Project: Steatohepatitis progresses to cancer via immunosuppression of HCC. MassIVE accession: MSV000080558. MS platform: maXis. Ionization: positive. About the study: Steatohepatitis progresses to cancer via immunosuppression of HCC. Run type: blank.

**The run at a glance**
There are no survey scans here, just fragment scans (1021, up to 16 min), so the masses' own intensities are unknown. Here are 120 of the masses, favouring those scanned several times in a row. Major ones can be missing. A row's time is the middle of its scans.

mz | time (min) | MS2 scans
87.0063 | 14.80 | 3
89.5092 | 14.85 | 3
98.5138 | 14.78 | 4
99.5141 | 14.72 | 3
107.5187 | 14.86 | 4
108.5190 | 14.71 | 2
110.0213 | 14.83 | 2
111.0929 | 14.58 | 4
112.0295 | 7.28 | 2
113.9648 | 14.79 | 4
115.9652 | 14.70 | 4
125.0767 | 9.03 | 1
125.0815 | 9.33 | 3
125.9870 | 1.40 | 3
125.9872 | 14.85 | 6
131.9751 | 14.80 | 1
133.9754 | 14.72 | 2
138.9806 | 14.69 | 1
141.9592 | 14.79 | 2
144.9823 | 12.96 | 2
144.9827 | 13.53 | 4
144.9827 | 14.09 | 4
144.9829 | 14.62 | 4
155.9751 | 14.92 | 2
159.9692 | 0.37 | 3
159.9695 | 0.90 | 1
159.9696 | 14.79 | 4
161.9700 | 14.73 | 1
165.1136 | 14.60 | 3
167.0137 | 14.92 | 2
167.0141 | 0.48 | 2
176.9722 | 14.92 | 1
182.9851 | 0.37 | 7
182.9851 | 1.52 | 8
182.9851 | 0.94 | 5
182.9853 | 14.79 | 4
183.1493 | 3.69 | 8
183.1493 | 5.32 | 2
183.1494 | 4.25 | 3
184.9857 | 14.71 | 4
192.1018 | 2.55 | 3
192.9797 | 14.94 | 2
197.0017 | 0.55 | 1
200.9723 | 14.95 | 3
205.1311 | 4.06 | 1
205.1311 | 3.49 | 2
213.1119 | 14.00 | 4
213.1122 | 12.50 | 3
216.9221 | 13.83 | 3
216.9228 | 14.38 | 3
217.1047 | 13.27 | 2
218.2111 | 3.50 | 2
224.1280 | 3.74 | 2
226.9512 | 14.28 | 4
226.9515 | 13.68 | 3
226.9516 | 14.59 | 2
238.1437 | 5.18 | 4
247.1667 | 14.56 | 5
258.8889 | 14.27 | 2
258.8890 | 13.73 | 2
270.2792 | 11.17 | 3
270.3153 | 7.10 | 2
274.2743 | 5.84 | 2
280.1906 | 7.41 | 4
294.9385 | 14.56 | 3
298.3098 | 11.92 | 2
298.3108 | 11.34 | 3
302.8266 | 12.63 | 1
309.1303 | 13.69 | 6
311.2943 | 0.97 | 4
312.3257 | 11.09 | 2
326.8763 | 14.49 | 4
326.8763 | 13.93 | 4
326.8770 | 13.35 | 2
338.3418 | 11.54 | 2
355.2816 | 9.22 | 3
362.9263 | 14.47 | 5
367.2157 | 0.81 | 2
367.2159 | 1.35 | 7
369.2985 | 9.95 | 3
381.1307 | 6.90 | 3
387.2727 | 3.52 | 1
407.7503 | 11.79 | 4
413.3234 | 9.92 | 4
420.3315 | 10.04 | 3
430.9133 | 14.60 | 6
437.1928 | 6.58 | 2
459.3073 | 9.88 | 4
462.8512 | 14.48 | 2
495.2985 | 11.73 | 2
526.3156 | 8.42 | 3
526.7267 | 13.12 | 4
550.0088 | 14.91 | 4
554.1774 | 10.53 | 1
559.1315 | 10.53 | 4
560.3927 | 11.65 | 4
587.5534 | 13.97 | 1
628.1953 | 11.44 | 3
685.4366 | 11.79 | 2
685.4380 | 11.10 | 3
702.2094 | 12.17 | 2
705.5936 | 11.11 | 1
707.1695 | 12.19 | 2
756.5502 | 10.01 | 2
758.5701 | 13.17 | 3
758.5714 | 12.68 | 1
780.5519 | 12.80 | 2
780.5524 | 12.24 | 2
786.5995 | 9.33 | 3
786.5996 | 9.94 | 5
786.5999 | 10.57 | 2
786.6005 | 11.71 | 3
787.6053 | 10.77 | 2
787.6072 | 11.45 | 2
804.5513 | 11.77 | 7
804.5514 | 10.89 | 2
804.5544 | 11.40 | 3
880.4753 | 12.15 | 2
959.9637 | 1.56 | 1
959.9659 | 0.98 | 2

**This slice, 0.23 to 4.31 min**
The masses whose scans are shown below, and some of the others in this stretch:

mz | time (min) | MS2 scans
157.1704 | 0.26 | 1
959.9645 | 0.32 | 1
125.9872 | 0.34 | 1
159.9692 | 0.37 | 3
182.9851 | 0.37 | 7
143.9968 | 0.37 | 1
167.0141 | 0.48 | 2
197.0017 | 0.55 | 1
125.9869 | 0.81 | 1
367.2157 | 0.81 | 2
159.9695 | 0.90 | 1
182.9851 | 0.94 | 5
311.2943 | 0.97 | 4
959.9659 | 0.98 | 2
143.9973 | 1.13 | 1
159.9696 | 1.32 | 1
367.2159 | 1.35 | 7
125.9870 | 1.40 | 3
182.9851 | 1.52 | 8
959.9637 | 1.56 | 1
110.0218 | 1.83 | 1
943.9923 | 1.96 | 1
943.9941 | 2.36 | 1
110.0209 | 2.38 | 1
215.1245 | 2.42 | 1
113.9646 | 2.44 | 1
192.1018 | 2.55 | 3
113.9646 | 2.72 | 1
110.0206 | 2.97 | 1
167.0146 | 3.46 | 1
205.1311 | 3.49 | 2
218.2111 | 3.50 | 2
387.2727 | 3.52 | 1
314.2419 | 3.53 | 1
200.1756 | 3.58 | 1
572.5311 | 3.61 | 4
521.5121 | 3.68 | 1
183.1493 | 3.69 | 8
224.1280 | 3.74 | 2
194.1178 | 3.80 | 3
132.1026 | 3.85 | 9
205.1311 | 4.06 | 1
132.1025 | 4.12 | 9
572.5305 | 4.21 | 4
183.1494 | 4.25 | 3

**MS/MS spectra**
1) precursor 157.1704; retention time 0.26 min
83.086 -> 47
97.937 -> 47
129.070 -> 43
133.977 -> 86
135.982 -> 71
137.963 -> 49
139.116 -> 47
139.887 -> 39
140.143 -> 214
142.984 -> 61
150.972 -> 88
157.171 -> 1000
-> Neutral losses: NH3 to 140.143. By mass alone: 140.143 C9H18N+, 83.086 C6H11+.

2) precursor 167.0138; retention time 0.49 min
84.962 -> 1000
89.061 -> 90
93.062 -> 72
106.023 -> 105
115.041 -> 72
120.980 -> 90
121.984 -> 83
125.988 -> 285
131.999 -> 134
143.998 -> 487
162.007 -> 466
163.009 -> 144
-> Probably not a sample metabolite as such: manganese adduct ion, MnC6H10NO+. Estimated probability 0.63.

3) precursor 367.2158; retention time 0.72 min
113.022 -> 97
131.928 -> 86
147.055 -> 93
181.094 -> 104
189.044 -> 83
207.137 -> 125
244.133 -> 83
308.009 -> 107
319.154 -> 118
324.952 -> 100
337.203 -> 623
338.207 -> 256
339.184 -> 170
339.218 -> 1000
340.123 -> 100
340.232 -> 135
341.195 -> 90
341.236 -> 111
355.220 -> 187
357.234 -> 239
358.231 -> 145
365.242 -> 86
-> Neutral losses: CO to 339.218, C2H4 to 339.184, CH2O to 337.203.

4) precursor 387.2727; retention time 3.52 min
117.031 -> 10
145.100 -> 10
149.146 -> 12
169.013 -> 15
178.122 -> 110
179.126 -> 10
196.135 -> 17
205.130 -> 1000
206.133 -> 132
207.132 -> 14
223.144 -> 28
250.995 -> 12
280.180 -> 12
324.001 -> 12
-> Ion formula C20H36N4NaO2+; adduct and structure open. Estimated probability 0.98.
Annotated peaks: m/z 205.130 C10H18N2NaO+

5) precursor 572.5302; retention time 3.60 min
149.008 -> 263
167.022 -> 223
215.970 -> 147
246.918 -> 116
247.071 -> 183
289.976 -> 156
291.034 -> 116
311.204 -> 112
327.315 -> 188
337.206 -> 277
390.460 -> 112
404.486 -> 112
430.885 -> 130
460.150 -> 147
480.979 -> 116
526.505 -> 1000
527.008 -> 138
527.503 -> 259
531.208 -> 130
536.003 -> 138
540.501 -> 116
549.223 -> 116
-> Neutral losses: CH4O to 540.501.

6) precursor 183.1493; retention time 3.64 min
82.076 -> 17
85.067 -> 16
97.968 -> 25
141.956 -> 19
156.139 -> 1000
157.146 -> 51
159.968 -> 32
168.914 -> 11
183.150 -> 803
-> Ion C10H19N2O+, likely [M+H]+ of C10H18N2O; structure open. Estimated probability 0.99.
Annotated peaks: m/z 156.139 C9H18NO+ (HCN lost) | m/z 183.150 C10H19N2O+ (precursor)

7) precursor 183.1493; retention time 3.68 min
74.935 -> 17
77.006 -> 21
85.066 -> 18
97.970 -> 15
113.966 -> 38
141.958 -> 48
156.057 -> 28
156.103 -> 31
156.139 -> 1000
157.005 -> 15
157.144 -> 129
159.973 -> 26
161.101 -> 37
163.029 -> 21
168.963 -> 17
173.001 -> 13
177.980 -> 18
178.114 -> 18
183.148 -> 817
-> Ion C10H19N2O+, likely [M+H]+ of C10H18N2O; structure open. Estimated probability 0.89.
Annotated peaks: m/z 156.139 C9H18NO+ (HCN lost) | m/z 183.148 C10H19N2O+ (precursor)

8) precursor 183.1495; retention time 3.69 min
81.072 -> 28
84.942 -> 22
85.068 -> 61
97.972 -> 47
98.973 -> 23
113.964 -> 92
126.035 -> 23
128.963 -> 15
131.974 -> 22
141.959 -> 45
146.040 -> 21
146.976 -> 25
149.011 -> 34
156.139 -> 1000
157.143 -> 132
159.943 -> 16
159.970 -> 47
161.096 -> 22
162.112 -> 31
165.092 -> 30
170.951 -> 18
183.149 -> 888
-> Ion C10H19N2O+, likely [M+H]+ of C10H18N2O; structure open. This scan alone may not settle the call. Estimated probability 0.86.
Annotated peaks: m/z 156.139 C9H18NO+ (HCN lost) | m/z 183.149 C10H19N2O+ (precursor)

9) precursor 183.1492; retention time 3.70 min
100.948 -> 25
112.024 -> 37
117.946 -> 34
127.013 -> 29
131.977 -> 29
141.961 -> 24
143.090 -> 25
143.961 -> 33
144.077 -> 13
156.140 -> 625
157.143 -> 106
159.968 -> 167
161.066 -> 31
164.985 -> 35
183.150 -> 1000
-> Ion C10H19N2O+, likely [M+H]+ of C10H18N2O; structure open. This scan alone may not settle the call. Estimated probability 0.86.
Annotated peaks: m/z 156.140 C9H18NO+ (HCN lost) | m/z 183.150 C10H19N2O+ (precursor)

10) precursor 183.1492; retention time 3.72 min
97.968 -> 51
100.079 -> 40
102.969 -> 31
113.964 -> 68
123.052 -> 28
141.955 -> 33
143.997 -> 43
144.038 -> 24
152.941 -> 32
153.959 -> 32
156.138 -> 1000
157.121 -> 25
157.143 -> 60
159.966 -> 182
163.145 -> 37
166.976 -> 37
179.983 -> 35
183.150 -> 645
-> Ion C10H19N2O+, likely [M+H]+ of C10H18N2O; structure open. Estimated probability 0.89.
Annotated peaks: m/z 156.138 C9H18NO+ (HCN lost) | m/z 183.150 C10H19N2O+ (precursor)

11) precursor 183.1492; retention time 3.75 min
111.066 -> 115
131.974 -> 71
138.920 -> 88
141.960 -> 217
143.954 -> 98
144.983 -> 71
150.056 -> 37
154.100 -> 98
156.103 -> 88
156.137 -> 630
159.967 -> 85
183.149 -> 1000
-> Ion formula C10H19N2O+; adduct and structure open. This scan alone may not settle the call.

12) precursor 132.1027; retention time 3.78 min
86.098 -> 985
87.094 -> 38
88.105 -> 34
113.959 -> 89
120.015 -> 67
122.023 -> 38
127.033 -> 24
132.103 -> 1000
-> Ion formula C6H14NO2+; adduct and structure open. This scan alone may not settle the call.

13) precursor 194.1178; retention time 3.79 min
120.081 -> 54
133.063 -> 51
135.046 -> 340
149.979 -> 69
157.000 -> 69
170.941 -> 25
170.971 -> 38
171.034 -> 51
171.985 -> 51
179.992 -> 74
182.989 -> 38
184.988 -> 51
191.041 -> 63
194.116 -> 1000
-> Tentative composition C11H16NO2+. This scan alone may not settle the call.

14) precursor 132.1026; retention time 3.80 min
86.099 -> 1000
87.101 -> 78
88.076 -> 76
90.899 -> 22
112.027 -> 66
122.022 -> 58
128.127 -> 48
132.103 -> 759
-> Ion formula C6H14NO2+; adduct and structure open. This scan alone may not settle the call.

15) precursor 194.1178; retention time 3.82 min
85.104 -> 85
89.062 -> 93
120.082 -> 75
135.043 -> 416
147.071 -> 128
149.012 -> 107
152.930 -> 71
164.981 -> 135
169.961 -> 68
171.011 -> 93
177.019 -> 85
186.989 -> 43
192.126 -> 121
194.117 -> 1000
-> Tentative composition C11H16NO2+.

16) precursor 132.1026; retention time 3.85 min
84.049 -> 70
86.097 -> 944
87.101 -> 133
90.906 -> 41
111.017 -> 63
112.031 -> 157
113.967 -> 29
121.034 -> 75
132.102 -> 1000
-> [M+H]+ of C6H13NO2; a weak lead is Leucine, CC(C)CC(N)C(=O)O or something close to it. This scan alone may not settle the call. Estimated probability 0.59.
Annotated peaks: m/z 86.097 C5H12N+ (CH2O2 lost) | m/z 132.102 C6H14NO2+ (precursor)

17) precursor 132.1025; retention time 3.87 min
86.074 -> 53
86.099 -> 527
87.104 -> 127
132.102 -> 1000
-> Tentative composition C6H14NO2+.

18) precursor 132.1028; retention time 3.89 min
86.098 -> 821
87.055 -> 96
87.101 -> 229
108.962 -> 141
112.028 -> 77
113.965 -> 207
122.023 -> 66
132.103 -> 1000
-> Ion formula C6H14NO2+; adduct and structure open. This scan alone may not settle the call.

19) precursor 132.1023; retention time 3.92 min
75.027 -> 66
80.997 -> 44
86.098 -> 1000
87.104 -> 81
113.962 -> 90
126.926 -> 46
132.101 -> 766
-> [M+H]+ of C6H13NO2; a weak lead is Leucine, CC(C)CC(N)C(=O)O or something close to it. Estimated probability 0.61. Likely class: Carboxylic acids and derivatives.
Annotated peaks: m/z 86.098 C5H12N+ (CH2O2 lost) | m/z 132.101 C6H14NO2+ (precursor)

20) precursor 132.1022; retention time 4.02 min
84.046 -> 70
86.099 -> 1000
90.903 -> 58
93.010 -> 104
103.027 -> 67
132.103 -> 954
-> Ion formula C6H14NO2+; adduct and structure open.

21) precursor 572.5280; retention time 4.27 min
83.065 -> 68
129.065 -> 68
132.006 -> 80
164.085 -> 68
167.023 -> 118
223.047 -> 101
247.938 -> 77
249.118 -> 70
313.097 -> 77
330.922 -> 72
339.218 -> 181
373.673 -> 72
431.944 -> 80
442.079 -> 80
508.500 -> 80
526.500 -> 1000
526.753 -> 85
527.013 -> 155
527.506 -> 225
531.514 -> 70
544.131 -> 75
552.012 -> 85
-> Candidate ion formulas, none certain: C34H70NO5+ 0.20. Neutral losses: CH3NO to 527.506.

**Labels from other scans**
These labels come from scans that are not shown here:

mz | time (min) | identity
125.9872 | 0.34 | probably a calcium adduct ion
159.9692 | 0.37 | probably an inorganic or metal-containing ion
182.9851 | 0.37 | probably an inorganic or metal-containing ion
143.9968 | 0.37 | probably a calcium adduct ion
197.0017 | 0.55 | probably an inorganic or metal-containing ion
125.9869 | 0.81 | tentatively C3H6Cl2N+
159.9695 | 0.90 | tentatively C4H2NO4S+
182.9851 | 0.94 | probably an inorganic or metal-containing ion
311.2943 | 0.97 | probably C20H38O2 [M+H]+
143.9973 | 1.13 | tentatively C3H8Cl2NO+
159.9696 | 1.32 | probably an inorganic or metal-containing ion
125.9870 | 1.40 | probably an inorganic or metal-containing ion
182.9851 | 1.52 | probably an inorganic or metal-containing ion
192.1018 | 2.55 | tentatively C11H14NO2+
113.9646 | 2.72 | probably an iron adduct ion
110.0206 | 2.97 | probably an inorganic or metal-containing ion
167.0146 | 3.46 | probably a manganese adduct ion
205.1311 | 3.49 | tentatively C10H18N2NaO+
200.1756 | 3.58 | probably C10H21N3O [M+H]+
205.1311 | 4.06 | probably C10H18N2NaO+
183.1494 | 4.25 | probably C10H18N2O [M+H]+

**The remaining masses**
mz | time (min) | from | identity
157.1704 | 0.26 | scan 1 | unknown
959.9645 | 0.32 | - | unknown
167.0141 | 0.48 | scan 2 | probably a manganese adduct ion
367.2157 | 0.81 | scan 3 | unknown
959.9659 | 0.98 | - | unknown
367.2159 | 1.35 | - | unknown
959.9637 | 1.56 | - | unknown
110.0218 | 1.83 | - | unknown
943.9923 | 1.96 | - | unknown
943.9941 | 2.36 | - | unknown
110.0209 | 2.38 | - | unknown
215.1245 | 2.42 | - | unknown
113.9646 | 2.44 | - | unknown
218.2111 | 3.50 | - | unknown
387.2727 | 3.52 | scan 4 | C20H36N4NaO2+
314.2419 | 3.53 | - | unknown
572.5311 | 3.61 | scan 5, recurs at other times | unknown (perhaps background, or a peak's tail)
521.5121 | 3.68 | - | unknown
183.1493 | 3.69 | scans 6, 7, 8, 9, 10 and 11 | probably C10H18N2O [M+H]+
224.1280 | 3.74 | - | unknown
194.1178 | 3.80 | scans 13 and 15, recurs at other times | tentatively C11H16NO2+ (perhaps background, or a peak's tail)
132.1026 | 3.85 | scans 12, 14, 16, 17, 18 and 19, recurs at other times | tentatively Leucine or an isomer, C6H13NO2 [M+H]+ (perhaps background, or a peak's tail)
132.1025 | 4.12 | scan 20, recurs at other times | probably C6H14NO2+ (perhaps background, or a peak's tail)
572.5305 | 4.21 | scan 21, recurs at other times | unknown (perhaps background, or a peak's tail)